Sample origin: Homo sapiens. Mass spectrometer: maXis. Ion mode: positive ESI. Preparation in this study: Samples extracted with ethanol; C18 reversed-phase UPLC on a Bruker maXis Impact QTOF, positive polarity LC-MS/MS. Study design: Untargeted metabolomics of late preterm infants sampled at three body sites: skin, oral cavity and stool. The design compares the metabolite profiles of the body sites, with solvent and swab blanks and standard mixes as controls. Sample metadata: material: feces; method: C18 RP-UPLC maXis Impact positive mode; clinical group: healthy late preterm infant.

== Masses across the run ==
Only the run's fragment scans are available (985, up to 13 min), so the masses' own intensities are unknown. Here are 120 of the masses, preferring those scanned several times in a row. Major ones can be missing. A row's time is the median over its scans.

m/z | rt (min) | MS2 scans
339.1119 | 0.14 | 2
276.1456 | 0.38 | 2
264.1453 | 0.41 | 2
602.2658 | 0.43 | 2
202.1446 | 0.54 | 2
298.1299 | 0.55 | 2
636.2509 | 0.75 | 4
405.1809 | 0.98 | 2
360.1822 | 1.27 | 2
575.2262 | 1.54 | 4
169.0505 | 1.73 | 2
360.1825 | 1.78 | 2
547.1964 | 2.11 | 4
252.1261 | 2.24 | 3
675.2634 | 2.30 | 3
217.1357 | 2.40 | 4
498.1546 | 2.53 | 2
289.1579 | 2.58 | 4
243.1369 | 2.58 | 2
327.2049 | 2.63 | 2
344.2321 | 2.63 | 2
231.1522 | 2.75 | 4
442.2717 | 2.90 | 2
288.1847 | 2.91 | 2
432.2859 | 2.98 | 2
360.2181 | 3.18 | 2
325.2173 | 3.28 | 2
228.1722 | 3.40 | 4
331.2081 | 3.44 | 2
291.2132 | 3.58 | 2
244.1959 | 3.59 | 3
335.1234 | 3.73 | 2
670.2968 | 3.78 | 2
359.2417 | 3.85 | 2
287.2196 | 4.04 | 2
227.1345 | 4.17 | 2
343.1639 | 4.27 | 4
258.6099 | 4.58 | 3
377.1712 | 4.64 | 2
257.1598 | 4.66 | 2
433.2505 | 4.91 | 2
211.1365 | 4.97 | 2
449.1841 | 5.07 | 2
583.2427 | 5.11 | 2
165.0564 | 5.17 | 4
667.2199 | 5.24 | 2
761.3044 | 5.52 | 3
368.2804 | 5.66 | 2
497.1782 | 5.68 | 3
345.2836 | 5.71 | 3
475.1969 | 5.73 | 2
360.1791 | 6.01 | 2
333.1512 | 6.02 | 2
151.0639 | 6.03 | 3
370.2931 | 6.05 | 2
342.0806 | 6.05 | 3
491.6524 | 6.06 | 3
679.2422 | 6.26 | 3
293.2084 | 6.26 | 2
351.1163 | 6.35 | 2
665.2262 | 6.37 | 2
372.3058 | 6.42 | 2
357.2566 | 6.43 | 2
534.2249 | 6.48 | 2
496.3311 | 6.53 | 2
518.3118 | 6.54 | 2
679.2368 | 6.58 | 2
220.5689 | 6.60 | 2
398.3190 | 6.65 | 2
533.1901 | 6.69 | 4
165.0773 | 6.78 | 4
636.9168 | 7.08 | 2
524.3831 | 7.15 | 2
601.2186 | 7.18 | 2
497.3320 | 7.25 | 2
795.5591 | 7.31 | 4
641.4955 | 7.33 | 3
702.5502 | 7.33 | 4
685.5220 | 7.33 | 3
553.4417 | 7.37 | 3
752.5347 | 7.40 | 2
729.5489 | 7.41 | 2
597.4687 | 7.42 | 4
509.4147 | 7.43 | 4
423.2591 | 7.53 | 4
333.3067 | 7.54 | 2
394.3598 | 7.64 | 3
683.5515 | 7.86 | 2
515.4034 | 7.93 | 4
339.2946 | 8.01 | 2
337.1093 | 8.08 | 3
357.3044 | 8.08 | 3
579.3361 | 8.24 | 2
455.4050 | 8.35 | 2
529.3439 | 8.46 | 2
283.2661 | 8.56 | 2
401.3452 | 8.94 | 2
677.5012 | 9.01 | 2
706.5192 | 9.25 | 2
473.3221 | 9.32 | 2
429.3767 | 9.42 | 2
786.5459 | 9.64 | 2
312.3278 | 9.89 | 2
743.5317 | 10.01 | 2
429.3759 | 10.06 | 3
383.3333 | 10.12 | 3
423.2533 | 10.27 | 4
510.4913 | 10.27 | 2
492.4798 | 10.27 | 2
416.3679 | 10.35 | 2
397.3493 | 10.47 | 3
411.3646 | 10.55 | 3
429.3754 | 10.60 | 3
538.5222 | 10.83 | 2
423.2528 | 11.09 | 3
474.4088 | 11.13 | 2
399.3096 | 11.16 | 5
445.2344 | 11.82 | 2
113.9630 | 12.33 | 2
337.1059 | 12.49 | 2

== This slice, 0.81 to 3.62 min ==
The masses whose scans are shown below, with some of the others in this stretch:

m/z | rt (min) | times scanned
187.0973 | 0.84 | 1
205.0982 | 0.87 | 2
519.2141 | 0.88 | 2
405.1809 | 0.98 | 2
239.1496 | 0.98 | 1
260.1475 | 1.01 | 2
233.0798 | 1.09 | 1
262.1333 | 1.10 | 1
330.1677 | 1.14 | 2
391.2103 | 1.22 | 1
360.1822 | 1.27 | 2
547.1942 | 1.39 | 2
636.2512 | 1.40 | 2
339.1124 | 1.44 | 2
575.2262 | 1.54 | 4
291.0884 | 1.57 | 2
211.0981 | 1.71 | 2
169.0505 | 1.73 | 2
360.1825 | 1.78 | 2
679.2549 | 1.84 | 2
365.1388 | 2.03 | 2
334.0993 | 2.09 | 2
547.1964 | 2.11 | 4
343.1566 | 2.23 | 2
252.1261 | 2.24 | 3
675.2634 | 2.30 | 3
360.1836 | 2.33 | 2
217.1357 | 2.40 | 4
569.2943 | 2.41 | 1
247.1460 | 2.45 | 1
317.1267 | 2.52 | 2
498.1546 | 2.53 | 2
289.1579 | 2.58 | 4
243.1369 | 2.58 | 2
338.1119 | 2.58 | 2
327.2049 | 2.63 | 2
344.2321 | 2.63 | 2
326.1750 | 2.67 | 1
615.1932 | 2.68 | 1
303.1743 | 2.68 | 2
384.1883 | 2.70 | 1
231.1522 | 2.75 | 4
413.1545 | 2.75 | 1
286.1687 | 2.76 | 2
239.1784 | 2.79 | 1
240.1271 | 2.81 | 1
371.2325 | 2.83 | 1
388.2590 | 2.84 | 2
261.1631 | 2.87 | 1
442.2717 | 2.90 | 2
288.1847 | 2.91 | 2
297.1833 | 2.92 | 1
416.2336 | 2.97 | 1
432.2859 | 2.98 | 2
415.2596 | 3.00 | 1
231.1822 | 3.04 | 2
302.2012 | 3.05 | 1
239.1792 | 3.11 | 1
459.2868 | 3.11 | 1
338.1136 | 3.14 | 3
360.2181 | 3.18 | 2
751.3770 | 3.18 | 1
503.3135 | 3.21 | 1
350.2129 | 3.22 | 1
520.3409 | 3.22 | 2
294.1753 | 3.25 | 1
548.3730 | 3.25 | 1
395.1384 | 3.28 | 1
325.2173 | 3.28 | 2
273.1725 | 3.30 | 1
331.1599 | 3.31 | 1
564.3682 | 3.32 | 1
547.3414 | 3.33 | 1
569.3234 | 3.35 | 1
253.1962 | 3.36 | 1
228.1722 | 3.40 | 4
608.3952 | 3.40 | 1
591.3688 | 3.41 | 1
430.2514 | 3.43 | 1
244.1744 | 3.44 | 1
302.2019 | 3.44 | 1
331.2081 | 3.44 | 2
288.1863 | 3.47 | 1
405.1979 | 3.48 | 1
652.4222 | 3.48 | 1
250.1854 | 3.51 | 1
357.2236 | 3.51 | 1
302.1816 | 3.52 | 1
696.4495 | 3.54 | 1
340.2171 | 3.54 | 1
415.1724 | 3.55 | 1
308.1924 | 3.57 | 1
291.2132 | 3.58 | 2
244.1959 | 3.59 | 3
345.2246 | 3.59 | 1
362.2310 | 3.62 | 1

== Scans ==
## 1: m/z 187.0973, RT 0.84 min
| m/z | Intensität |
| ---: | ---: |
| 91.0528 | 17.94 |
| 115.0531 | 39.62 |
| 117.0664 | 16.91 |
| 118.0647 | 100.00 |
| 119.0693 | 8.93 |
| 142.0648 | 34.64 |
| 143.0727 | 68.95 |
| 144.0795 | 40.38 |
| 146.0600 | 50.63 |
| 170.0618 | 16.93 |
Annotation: Ion formula probably C9H15O4+. Another ion of the same compound would help confirm this. Much of the strong signal is not assigned to this ion.

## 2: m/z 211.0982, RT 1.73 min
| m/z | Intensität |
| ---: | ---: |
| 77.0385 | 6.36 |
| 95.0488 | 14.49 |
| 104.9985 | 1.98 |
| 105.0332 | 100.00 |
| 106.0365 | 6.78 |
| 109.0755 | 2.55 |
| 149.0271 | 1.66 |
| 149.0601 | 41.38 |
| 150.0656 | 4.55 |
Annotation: [M+H]+ of C11H14O4, probably 2-(2-Hydroxyethoxy)ethyl benzoate, O=C(OCCOCCO)c1ccccc1. Likely class: Benzene and substituted derivatives.
Assigned peaks: m/z 77.0385 C6H5+ phenyl | m/z 95.0488 C6H7O+ | m/z 105.0332 C7H5O+ benzoyl | m/z 149.0601 C9H9O2+ (*CCOC(=O)c1ccccc1)
Ranked candidates for C11H14O4 [M+H]+: 2-(2-Hydroxyethoxy)ethyl benzoate, O=C(OCCOCCO)c1ccccc1 (0.74) | none of these (0.26)

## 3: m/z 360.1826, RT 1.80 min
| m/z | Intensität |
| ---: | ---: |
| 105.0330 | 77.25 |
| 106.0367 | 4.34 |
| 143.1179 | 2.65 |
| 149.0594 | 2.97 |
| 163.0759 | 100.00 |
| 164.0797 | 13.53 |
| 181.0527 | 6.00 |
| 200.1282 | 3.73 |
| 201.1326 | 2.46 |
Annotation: [M+NH4]+ of C20H22O5; best candidate, uncertain: Di(propylene glycol) dibenzoate, CC(COCC(C)OC(=O)c1ccccc1)OC(=O)c1ccccc1. Likely class: Benzene and substituted derivatives.
Assigned peaks: m/z 105.0330 C7H5O+ | m/z 163.0759 C10H11O2+
Ranked candidates for C20H22O5 [M+NH4]+: Di(propylene glycol) dibenzoate, CC(COCC(C)OC(=O)c1ccccc1)OC(=O)c1ccccc1 (0.63) | 2-(2-benzoyloxypropoxy)propyl benzoate, CC(COC(=O)c1ccccc1)OCC(C)OC(=O)c1ccccc1 (0.14) | 2-(1-benzoyloxypropan-2-yloxy)propyl benzoate, CC(COC(=O)c1ccccc1)OC(C)COC(=O)c1ccccc1 (0.06) | 3-(3-benzoyloxypropoxy)propyl benzoate, O=C(OCCCOCCCOC(=O)c1ccccc1)c1ccccc1 (0.04) | none of these (0.13)

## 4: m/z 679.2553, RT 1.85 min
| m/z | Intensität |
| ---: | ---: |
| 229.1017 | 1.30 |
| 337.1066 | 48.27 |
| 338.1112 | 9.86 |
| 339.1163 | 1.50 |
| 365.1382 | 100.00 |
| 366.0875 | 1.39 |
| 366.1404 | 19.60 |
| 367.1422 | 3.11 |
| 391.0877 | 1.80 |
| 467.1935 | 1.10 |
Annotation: Formula candidates: C40H39O10+ 0.14.

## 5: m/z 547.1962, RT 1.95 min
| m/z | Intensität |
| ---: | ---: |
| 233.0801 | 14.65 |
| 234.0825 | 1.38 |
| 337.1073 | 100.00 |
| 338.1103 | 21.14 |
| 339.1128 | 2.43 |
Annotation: Formula candidates: C26H31N2O11+ 0.08.

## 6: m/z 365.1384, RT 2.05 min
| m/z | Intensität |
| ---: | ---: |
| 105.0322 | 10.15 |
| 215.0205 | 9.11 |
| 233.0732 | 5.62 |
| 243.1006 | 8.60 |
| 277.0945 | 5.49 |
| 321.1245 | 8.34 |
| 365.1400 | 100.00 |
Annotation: Ion formula probably C20H22NaO5+. A better scan would help confirm this.

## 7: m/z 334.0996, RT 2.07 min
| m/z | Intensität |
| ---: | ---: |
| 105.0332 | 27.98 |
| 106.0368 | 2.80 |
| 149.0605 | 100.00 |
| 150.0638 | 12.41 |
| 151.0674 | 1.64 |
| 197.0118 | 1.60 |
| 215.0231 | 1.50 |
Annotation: No confident match or formula.

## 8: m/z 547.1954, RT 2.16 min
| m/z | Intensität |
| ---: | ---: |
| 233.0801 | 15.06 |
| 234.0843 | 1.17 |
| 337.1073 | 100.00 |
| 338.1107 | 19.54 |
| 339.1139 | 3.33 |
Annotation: Formula candidates: C26H31N2O11+ 0.09.

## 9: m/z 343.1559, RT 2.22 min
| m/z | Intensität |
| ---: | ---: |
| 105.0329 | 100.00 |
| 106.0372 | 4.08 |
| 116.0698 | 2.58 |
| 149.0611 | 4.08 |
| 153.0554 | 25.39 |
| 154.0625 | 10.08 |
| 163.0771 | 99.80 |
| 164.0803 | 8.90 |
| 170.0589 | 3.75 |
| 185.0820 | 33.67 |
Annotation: [M+H]+ of C20H22O5; best candidate, uncertain: Di(propylene glycol) dibenzoate, CC(COCC(C)OC(=O)c1ccccc1)OC(=O)c1ccccc1. Likely class: Benzene and substituted derivatives.
Assigned peaks: m/z 105.0329 C7H5O+ | m/z 149.0611 C9H9O2+ | m/z 153.0554 C8H9O3+ | m/z 163.0771 C10H11O2+ | m/z 185.0820 C9H13O4+
Ranked candidates for C20H22O5 [M+H]+: Di(propylene glycol) dibenzoate, CC(COCC(C)OC(=O)c1ccccc1)OC(=O)c1ccccc1 (0.58) | 2-(2-benzoyloxypropoxy)propyl benzoate, CC(COC(=O)c1ccccc1)OCC(C)OC(=O)c1ccccc1 (0.11) | 3-(3-benzoyloxypropoxy)propyl benzoate, O=C(OCCCOCCCOC(=O)c1ccccc1)c1ccccc1 (0.10) | 2-(1-benzoyloxypropan-2-yloxy)propyl benzoate, CC(COC(=O)c1ccccc1)OC(C)COC(=O)c1ccccc1 (0.09) | none of these (0.12)

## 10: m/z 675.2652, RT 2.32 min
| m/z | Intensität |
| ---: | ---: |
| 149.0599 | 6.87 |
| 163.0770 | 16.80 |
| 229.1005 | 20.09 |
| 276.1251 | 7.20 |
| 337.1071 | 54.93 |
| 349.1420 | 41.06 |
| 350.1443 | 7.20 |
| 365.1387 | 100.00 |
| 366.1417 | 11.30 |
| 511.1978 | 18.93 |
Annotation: Formula candidates: C29H43N2O16+ 0.16.

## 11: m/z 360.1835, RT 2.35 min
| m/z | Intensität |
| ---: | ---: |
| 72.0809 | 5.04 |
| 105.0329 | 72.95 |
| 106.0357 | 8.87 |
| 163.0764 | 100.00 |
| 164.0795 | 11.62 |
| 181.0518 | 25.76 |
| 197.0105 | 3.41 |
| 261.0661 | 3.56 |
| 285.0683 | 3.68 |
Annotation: [M+NH4]+ of C20H22O5; best candidate, uncertain: Di(propylene glycol) dibenzoate, CC(COCC(C)OC(=O)c1ccccc1)OC(=O)c1ccccc1. Likely class: Benzene and substituted derivatives.
Assigned peaks: m/z 105.0329 C7H5O+ | m/z 163.0764 C10H11O2+ | m/z 181.0518 C9H9O4+
Ranked candidates for C20H22O5 [M+NH4]+: Di(propylene glycol) dibenzoate, CC(COCC(C)OC(=O)c1ccccc1)OC(=O)c1ccccc1 (0.62) | 2-(2-benzoyloxypropoxy)propyl benzoate, CC(COC(=O)c1ccccc1)OCC(C)OC(=O)c1ccccc1 (0.14) | 2-(1-benzoyloxypropan-2-yloxy)propyl benzoate, CC(COC(=O)c1ccccc1)OC(C)COC(=O)c1ccccc1 (0.06) | 3-(3-benzoyloxypropoxy)propyl benzoate, O=C(OCCCOCCCOC(=O)c1ccccc1)c1ccccc1 (0.04) | none of these (0.14)

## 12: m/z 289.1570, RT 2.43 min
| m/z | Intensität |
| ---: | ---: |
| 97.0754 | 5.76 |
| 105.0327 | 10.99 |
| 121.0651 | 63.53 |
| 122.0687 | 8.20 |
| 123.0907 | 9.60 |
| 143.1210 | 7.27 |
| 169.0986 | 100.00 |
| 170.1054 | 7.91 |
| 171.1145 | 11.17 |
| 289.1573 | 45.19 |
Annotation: Formula candidates: C16H21N2O3+ 0.74. The first would be C16H20N2O3 as [M+H]+. Under C16H21N2O3+: fragments: 171.1145 C8H15N2O2+, 169.0986 C8H13N2O2+, 123.0907 C7H11N2+, 121.0651 C8H9O+, 105.0327 C7H5O+, 97.0754 C5H9N2+.

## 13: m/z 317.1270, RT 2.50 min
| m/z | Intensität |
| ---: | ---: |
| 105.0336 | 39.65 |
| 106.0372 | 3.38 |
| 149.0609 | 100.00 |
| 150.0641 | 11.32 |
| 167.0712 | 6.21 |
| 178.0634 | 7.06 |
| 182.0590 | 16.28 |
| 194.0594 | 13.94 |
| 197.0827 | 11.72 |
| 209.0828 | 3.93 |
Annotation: C14H21O8+; most likely C14H20O8 as [M+H]+. No structure assigned. A better scan would help confirm this.
Assigned peaks: m/z 105.0336 C7H5O+ | m/z 149.0609 C9H9O2+ | m/z 167.0712 C9H11O3+ | m/z 197.0827 C10H13O4+

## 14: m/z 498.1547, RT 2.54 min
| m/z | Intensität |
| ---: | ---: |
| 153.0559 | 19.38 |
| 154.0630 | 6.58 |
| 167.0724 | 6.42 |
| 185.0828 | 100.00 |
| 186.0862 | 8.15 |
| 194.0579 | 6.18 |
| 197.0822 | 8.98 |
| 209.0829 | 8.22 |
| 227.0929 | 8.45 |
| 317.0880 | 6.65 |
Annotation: Ion formula probably C19H29N3NaO9S+. Another ion of the same compound would help confirm this.
Assigned peaks: m/z 153.0559 C8H9O3+ | m/z 167.0724 C9H11O3+ | m/z 185.0828 C9H13O4+ | m/z 197.0822 C10H13O4+ | m/z 209.0829 C11H13O4+ | m/z 227.0929 C11H15O5+

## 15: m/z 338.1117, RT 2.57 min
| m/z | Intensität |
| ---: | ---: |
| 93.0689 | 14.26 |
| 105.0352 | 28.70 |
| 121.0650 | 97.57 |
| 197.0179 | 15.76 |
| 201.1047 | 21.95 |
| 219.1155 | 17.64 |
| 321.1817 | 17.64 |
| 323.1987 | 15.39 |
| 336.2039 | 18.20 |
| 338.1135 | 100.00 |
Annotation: No annotation.

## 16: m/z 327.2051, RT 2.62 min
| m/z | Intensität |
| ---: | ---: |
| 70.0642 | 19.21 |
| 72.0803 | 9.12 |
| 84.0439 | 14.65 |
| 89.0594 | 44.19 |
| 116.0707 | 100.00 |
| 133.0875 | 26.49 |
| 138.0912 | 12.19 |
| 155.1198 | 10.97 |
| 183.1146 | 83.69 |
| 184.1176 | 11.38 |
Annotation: C15H27N4O4+; most likely C15H26N4O4 as [M+H]+. No structure assigned. A better scan would help confirm this.
Assigned peaks: m/z 70.0642 C4H8N+ | m/z 72.0803 C4H10N+ | m/z 84.0439 C4H6NO+ | m/z 116.0707 C5H10NO2+ | m/z 138.0912 C8H12NO+ | m/z 155.1198 C8H15N2O+ | m/z 183.1146 C9H15N2O2+
Ranked candidates for C15H26N4O4 [M+H]+: CC=C(N)C(=O)N1CCCC1C(=O)NC(CCCCN)C(=O)O (in silico) (0.11) | none of these (0.89)

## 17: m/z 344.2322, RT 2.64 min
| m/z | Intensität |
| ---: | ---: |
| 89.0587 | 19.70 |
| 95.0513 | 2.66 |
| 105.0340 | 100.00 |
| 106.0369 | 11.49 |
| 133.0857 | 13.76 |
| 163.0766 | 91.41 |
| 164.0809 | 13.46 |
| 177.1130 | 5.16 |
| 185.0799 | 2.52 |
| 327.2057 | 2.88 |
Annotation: Elutes with scan 16, and together they fit one molecule, C15H26N4O4, as [M+H]+ there and [M+NH4]+ here. From this scan alone: C14H30O8, seen as [M+NH4]+; assigned to heptaethylene glycol, OCCOCCOCCOCCOCCOCCOCCO.
Assigned peaks: m/z 89.0587 C4H9O2+ (*CCOCCO) | m/z 105.0340 C7H5O+ | m/z 133.0857 C6H13O3+ (*CCOCCOCCO) | m/z 163.0766 C10H11O2+ | m/z 177.1130 C8H17O4+ (*CCOCCOCCOCCO)
Ranked candidates for C14H30O8 [M+NH4]+: heptaethylene glycol, OCCOCCOCCOCCOCCOCCOCCO (0.95) | none of these (0.05)

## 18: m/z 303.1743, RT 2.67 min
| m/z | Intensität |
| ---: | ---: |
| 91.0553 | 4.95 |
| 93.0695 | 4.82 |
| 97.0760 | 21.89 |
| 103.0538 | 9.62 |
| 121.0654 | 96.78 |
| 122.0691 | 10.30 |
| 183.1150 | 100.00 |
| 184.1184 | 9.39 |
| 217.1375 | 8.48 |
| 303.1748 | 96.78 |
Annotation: C17H23N2O3+; most likely C17H22N2O3 as [M+H]+. No structure assigned.
Assigned peaks: m/z 91.0553 C7H7+ | m/z 93.0695 C7H9+ | m/z 97.0760 C5H9N2+ | m/z 103.0538 C8H7+ | m/z 121.0654 C8H9O+ | m/z 183.1150 C9H15N2O2+ | m/z 303.1748 precursor

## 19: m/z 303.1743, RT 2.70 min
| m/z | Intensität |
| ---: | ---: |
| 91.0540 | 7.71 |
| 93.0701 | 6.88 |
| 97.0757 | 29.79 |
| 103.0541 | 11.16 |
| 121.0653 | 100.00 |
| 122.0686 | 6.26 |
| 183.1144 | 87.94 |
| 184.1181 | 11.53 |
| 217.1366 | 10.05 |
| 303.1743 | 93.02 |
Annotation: C17H23N2O3+; most likely C17H22N2O3 as [M+H]+. No structure assigned.
Assigned peaks: m/z 91.0540 C7H7+ | m/z 93.0701 C7H9+ | m/z 97.0757 C5H9N2+ | m/z 103.0541 C8H7+ | m/z 121.0653 C8H9O+ | m/z 183.1144 C9H15N2O2+ | m/z 217.1366 C13H17N2O+ loss of C4H6O2 | m/z 303.1743 precursor

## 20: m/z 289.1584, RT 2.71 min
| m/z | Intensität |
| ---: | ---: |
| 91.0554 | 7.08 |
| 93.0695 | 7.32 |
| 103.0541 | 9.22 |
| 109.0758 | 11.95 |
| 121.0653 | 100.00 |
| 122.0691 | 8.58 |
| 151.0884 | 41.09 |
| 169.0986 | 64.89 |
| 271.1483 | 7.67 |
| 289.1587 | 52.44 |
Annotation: Formula candidates: C13H25N2O3S+ 0.51; C16H21N2O3+ 0.23. The first would be C13H24N2O3S as [M+H]+. Under C13H25N2O3S+: assigned ions: 271.1483 C13H23N2O2S+, 169.0986 C8H13N2O2+, 151.0884 C8H11N2O+, 121.0653 C8H9O+, 109.0758 C6H9N2+, 103.0541 C8H7+, 93.0695 C7H9+, 91.0554 C7H7+.

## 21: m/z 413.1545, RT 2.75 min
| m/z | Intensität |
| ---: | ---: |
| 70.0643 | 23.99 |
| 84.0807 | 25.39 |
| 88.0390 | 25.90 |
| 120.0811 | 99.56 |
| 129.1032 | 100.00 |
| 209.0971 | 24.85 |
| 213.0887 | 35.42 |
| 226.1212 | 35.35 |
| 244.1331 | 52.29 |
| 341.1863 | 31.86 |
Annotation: Fragments with one fitting formula: 88.0390 C3H6NO2+, 84.0807 C5H10N+, 70.0643 C4H8N+. Possible markers: 84.0807 (lysine or pipecolate immonium), 70.0643 (proline immonium). Formula candidates: C22H25N2O4S+ 0.39.

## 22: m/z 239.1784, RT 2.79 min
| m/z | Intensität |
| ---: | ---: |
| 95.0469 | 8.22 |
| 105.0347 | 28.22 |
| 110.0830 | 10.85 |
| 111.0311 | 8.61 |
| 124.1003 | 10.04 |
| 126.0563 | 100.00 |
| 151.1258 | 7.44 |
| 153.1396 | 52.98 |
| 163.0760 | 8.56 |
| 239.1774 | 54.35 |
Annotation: Fragments with one fitting formula: 153.1396 C9H17N2+. Formula candidates: C13H23N2O2+ 0.12.

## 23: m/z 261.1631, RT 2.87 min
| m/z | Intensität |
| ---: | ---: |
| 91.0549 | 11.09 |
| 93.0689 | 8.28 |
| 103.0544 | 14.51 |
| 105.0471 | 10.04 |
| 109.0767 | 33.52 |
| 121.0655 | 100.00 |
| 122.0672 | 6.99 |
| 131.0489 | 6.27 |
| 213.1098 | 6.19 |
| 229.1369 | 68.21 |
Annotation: Losses from the precursor: CH4O to 229.1369. Fragments with one fitting formula: 109.0767 C6H9N2+, 91.0549 C7H7+. Formula candidates: C12H25N2O2S+ 0.32.

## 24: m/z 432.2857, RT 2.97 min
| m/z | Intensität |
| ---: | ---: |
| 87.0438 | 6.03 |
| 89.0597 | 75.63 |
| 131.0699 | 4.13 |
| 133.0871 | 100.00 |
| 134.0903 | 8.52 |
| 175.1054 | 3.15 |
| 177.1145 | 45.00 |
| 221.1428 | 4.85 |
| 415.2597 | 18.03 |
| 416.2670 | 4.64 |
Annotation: [M+NH4]+ of C18H38O10, probably Nonaethylene glycol, OCCOCCOCCOCCOCCOCCOCCOCCOCCO. Likely class: Organooxygen compounds.
Assigned peaks: m/z 87.0438 C4H7O2+ | m/z 89.0597 C4H9O2+ (*CCOCCO) | m/z 131.0699 C6H11O3+ | m/z 133.0871 C6H13O3+ (*CCOCCOCCO) | m/z 177.1145 C8H17O4+ (*CCOCCOCCOCCO)
Ranked candidates for C18H38O10 [M+NH4]+: Nonaethylene glycol, OCCOCCOCCOCCOCCOCCOCCOCCOCCO (0.86) | none of these (0.14)

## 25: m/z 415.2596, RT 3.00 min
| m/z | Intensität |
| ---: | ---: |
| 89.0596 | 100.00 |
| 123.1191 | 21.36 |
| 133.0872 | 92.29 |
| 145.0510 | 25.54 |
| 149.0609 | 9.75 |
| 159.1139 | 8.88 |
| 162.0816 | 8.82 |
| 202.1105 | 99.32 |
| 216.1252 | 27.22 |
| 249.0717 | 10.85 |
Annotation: Appears at about the same time as scan 24, and the two masses fit one molecule, C18H38O10, as [M+NH4]+ there and [M+H]+ here. [M+H]+ of C18H38O10, probably Nonaethylene glycol, OCCOCCOCCOCCOCCOCCOCCOCCOCCO. Likely class: Organooxygen compounds.
Assigned peaks: m/z 89.0596 C4H9O2+ (*CCOCCO) | m/z 133.0872 C6H13O3+ (*CCOCCOCCO) | m/z 145.0510 C6H9O4+ | m/z 149.0609 C9H9O2+
Ranked candidates for C18H38O10 [M+H]+: Nonaethylene glycol, OCCOCCOCCOCCOCCOCCOCCOCCOCCO (0.76) | none of these (0.24)

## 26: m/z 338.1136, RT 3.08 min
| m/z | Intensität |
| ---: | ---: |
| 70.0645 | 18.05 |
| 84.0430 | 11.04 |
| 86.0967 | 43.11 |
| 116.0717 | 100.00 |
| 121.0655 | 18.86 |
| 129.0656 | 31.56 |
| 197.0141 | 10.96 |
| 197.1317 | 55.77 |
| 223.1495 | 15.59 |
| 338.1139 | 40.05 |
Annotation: Fragments with one fitting formula: 116.0717 C5H10NO2+, 86.0967 C5H12N+, 70.0645 C4H8N+. Possible markers: 86.0967 (leucine or isoleucine immonium), 70.0645 (proline immonium).

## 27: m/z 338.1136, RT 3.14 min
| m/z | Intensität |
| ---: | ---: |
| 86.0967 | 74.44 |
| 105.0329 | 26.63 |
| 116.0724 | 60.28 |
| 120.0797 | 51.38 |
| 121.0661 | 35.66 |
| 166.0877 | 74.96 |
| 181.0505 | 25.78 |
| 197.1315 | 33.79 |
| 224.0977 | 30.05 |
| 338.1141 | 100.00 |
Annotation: Fragments with one fitting formula: 116.0724 C5H10NO2+, 86.0967 C5H12N+. Possible markers: 86.0967 (leucine or isoleucine immonium). Formula candidates: C11H21N3O7P+ 0.11.

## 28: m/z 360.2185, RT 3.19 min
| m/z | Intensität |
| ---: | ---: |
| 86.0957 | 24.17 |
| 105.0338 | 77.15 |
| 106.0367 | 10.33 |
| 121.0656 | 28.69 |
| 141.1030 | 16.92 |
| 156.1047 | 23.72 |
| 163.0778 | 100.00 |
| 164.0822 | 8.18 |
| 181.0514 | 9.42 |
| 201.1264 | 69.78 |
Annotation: C16H30N3O6+; most likely C16H29N3O6 as [M+H]+. No structure assigned. A better scan would help confirm this.
Assigned peaks: m/z 86.0957 C5H12N+ | m/z 105.0338 C7H5O+ | m/z 121.0656 C8H9O+ | m/z 141.1030 C7H13N2O+ | m/z 181.0514 C9H9O4+ | m/z 201.1264 C14H17O+
Ranked candidates for C16H29N3O6 [M+H]+: Asp-Ile-Ile, CCC(C)C(NC(=O)C(NC(=O)C(N)CC(=O)O)C(C)CC)C(=O)O (0.08) | Asp-Leu-Ile, CCC(C)C(NC(=O)C(CC(C)C)NC(=O)C(N)CC(=O)O)C(=O)O (0.05) | Asp-Leu-Leu, CC(C)CC(NC(=O)C(CC(C)C)NC(=O)C(N)CC(=O)O)C(=O)O (0.05) | Asp-Ile-Leu, CCC(C)C(NC(=O)C(N)CC(=O)O)C(=O)NC(CC(C)C)C(=O)O (0.05) | none of these (0.77)

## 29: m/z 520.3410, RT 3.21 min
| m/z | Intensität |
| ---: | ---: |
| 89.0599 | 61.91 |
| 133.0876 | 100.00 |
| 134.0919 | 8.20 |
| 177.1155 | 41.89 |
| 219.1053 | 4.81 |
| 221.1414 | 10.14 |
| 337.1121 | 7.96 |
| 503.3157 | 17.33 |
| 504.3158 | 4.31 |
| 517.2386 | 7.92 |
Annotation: Ion formula C22H50NO12+; adduct and structure open. Likely class: Organooxygen compounds.
Assigned peaks: m/z 89.0599 C4H9O2+ | m/z 133.0876 C6H13O3+

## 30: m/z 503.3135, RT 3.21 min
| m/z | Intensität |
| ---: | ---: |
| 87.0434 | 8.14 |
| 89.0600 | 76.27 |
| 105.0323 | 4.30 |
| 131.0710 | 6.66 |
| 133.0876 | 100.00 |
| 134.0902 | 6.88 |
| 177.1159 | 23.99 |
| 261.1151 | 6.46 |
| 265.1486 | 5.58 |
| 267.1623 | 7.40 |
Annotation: C22H46O12, seen as [M+H]+; assigned to undecaethylene glycol, OCCOCCOCCOCCOCCOCCOCCOCCOCCOCCOCCO. Likely class: Organooxygen compounds.
Assigned peaks: m/z 87.0434 C4H7O2+ | m/z 89.0600 C4H9O2+ (*CCOCCO) | m/z 131.0710 C6H11O3+ | m/z 133.0876 C6H13O3+ (*CCOCCOCCO) | m/z 261.1151 C15H17O4+ | m/z 267.1623 C15H23O4+
Ranked candidates for C22H46O12 [M+H]+: undecaethylene glycol, OCCOCCOCCOCCOCCOCCOCCOCCOCCOCCOCCO (0.93) | none of these (0.07)

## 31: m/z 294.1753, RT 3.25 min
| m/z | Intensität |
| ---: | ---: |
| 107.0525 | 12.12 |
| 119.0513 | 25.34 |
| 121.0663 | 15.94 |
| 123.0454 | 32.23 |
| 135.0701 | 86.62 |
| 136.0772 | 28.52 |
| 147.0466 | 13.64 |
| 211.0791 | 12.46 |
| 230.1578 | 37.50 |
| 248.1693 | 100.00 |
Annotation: Losses from the precursor: CH2O2 to 248.1693, CH2O2 + H2O to 230.1578.

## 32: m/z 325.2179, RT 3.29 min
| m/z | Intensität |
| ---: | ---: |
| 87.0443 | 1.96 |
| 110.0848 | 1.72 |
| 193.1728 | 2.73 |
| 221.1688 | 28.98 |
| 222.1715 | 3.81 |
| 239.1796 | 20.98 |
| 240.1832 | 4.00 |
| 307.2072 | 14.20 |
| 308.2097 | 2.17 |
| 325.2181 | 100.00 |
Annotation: Losses from the precursor: H2O to 307.2072. Fragments with one fitting formula: 87.0443 C4H7O2+.

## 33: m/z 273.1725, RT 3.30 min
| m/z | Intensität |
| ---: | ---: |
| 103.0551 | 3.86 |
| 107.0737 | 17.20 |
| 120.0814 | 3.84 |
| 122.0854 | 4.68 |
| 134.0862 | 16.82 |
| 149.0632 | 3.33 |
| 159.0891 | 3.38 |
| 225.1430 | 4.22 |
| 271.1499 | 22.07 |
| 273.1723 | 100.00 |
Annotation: Fragments with one fitting formula: 120.0814 C8H10N+. Possible markers: 120.0814 (phenylalanine immonium).

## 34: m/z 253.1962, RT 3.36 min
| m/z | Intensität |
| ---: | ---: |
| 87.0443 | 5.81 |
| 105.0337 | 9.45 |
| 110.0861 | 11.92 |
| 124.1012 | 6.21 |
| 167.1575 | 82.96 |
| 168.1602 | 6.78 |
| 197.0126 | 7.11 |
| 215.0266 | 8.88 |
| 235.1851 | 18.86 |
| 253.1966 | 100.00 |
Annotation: Losses from the precursor: H2O to 235.1851.

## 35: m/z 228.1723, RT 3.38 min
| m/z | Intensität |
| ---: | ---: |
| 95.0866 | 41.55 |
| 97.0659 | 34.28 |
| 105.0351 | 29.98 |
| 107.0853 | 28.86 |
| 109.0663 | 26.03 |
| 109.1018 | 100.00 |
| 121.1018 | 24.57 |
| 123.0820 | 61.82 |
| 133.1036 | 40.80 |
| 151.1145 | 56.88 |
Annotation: Fragments with one fitting formula: 121.1018 C9H13+, 109.1018 C8H13+, 109.0663 C7H9O+, 95.0866 C7H11+.

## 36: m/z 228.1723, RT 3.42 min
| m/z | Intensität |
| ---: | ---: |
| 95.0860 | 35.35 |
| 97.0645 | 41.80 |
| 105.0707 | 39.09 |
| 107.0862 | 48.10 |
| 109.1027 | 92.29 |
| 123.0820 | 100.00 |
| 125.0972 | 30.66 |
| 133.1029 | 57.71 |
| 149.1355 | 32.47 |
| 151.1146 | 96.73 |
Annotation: Fragments with one fitting formula: 123.0820 C8H11O+, 109.1027 C8H13+, 107.0862 C8H11+, 105.0707 C8H9+, 95.0860 C7H11+.

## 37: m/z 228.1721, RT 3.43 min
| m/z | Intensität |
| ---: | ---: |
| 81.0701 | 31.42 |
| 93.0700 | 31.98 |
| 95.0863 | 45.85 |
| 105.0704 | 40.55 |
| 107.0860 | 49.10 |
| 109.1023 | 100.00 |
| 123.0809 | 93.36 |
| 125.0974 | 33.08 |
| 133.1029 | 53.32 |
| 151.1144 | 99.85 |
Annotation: Fragments with one fitting formula: 109.1023 C8H13+, 105.0704 C8H9+, 95.0863 C7H11+.

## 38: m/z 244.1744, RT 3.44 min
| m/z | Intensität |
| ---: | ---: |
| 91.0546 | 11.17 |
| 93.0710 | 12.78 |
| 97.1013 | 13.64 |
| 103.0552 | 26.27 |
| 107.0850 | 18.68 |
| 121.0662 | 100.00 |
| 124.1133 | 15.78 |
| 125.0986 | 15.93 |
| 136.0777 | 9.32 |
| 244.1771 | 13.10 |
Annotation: Formula candidates: C13H26NOS+ 0.73. The first would be C13H25NOS as [M+H]+. Under C13H26NOS+: assigned ions: 124.1133 C8H14N+, 121.0662 C8H9O+, 107.0850 C8H11+, 103.0552 C8H7+, 97.1013 C7H13+, 93.0710 C7H9+, 91.0546 C7H7+.

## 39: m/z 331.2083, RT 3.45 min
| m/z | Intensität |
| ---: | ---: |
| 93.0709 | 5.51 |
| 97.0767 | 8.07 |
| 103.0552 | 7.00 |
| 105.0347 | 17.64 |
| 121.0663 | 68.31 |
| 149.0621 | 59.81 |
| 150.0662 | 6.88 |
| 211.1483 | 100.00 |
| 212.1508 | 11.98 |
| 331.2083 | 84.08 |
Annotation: Fragments with one fitting formula: 103.0552 C8H7+, 97.0767 C5H9N2+, 93.0709 C7H9+.

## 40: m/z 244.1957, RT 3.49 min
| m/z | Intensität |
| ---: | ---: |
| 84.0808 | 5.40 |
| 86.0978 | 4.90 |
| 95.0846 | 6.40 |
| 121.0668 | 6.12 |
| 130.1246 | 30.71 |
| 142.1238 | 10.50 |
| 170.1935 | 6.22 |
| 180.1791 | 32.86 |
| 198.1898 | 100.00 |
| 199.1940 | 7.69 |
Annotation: Losses from the precursor: CH2O2 to 198.1898, CH2O2 + H2O to 180.1791.

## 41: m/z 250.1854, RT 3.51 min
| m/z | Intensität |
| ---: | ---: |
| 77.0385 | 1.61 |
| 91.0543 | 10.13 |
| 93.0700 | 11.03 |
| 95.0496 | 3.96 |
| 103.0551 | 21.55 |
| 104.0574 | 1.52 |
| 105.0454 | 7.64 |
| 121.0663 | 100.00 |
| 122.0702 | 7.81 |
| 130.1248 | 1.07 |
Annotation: Formula candidates: C12H28NO2S+ 0.65. Under C12H28NO2S+: assigned product ions: 93.0700 C7H9+, 91.0543 C7H7+.

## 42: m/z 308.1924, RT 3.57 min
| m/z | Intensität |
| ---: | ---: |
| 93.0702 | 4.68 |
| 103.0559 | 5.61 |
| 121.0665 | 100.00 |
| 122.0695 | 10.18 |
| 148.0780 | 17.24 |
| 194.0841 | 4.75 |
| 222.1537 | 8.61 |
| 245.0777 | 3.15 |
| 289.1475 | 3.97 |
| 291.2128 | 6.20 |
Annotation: Formula candidates: C14H30NO4S+ 0.11.

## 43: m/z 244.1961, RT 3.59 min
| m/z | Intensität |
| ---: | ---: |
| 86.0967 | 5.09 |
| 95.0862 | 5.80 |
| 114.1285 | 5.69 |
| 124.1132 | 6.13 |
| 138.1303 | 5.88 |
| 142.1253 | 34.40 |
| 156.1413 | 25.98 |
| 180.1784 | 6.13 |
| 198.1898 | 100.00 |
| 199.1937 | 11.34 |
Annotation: Losses from the precursor: CH2O2 to 198.1898.

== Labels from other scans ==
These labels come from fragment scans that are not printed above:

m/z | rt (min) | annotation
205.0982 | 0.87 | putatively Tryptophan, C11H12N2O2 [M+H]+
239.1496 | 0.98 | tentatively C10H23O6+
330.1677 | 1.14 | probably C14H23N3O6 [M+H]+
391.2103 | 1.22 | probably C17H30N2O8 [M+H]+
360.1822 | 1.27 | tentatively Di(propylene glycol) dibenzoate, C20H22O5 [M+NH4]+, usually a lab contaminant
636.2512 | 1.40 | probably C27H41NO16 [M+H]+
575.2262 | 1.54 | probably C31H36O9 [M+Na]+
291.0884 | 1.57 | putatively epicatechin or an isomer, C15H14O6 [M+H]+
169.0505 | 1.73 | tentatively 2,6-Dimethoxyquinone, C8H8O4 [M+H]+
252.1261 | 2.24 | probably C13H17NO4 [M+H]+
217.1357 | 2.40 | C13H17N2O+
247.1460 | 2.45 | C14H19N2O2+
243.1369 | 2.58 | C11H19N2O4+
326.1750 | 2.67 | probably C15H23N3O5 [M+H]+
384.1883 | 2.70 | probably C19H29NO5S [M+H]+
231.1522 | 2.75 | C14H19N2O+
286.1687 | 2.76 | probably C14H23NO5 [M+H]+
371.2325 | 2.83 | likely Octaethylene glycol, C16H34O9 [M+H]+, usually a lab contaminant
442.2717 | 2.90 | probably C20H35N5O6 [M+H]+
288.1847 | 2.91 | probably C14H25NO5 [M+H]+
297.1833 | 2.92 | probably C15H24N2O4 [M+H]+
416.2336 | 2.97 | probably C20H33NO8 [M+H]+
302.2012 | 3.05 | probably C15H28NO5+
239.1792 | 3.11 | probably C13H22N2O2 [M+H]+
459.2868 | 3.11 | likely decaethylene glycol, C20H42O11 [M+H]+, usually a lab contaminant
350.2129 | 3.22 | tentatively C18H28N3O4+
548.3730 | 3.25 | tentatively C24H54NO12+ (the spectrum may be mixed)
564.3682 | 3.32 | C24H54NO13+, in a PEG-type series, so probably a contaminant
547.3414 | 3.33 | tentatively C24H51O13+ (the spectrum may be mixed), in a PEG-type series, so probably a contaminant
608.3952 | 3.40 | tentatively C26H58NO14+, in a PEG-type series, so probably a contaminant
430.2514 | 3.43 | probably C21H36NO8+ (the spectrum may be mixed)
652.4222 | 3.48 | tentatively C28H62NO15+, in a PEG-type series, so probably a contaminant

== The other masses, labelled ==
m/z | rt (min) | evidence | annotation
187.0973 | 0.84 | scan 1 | tentatively C9H15O4+ (the spectrum may be mixed)
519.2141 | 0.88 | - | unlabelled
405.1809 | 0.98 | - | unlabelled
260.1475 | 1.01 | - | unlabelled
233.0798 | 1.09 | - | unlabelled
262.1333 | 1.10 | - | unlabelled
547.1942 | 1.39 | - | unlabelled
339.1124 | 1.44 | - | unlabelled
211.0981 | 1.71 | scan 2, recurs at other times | likely 2-(2-Hydroxyethoxy)ethyl benzoate, C11H14O4 [M+H]+, usually a lab contaminant (perhaps background, or a peak's tail)
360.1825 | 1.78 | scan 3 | tentatively Di(propylene glycol) dibenzoate, C20H22O5 [M+NH4]+, usually a lab contaminant
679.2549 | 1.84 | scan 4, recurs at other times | unlabelled (perhaps background, or a peak's tail)
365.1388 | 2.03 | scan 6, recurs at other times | tentatively C20H22NaO5+ (perhaps background, or a peak's tail)
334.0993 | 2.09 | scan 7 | unlabelled
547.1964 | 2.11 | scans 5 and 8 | unlabelled
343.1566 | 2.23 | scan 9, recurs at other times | tentatively Di(propylene glycol) dibenzoate, C20H22O5 [M+H]+, usually a lab contaminant (perhaps background, or a peak's tail)
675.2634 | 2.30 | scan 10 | unlabelled
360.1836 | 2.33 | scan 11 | tentatively Di(propylene glycol) dibenzoate, C20H22O5 [M+NH4]+, usually a lab contaminant
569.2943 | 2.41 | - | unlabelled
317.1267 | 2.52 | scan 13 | probably C14H20O8 [M+H]+
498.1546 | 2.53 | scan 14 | tentatively C19H29N3NaO9S+
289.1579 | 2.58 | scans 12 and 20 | unlabelled
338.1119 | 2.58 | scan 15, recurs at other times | unlabelled (perhaps background, or a peak's tail)
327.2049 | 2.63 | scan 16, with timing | probably C15H26N4O4 [M+H]+, though it may just be [M+H]+ of the molecule that gives 344.2321 (heptaethylene glycol), usually a lab contaminant
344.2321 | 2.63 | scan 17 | heptaethylene glycol, C14H30O8 [M+NH4]+, usually a lab contaminant
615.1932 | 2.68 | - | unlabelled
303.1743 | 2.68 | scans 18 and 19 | probably C17H22N2O3 [M+H]+
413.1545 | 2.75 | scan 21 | unlabelled
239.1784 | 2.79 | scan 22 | unlabelled
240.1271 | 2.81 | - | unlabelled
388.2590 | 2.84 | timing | probably [M+NH4]+ of the molecule that gives 371.2325 (likely Octaethylene glycol), usually a lab contaminant
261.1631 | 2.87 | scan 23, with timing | probably [M+H-2H2O]+ of the molecule that gives 297.1833 (C15H24N2O4)
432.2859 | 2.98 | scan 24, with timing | probably [M+NH4]+ of the molecule that gives 415.2596 (likely Nonaethylene glycol), usually a lab contaminant
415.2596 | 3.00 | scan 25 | likely Nonaethylene glycol, C18H38O10 [M+H]+, usually a lab contaminant
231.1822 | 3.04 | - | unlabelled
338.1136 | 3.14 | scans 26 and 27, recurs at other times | unlabelled (perhaps background, or a peak's tail)
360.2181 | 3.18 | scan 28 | probably C16H29N3O6 [M+H]+
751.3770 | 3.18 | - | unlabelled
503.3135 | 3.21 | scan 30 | undecaethylene glycol, C22H46O12 [M+H]+, usually a lab contaminant
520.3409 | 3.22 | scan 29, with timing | probably [M+NH4]+ of the molecule that gives 503.3135 (undecaethylene glycol), usually a lab contaminant
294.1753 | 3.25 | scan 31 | unlabelled
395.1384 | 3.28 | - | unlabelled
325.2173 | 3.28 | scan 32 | unlabelled
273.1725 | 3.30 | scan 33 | unlabelled
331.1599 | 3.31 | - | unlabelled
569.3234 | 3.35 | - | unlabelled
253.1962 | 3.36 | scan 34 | unlabelled
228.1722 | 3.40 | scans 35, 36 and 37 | unlabelled
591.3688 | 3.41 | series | likely an ethoxylated polymer, in a series 44.026 Da apart in neutral mass
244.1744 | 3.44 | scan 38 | unlabelled
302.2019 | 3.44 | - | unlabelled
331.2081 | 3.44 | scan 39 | unlabelled
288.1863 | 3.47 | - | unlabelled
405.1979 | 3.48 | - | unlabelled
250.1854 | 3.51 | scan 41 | unlabelled
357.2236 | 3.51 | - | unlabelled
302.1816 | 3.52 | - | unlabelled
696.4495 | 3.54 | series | likely an ethoxylated polymer, in a series 44.026 Da apart in neutral mass
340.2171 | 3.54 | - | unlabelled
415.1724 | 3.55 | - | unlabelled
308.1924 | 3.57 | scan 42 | unlabelled
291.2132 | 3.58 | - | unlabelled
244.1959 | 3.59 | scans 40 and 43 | unlabelled
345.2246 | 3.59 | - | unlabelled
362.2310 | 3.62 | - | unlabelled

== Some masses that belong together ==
- At 2.83 min, 2 masses probably come from one molecule, likely Octaethylene glycol (C16H34O9), usually a lab contaminant: 371.2325 [M+H]+ and 388.2590 [M+NH4]+.
- At 2.92 min, 2 masses probably come from one molecule, C15H24N2O4: 297.1833 [M+H]+ and 261.1631 [M+H-2H2O]+.
- At 3.00 min, 2 masses probably come from one molecule, likely Nonaethylene glycol (C18H38O10), usually a lab contaminant: 415.2596 [M+H]+ and 432.2859 [M+NH4]+.
- At 3.21 min, 2 masses probably come from one molecule, undecaethylene glycol (C22H46O12), usually a lab contaminant: 503.3135 [M+H]+ and 520.3409 [M+NH4]+.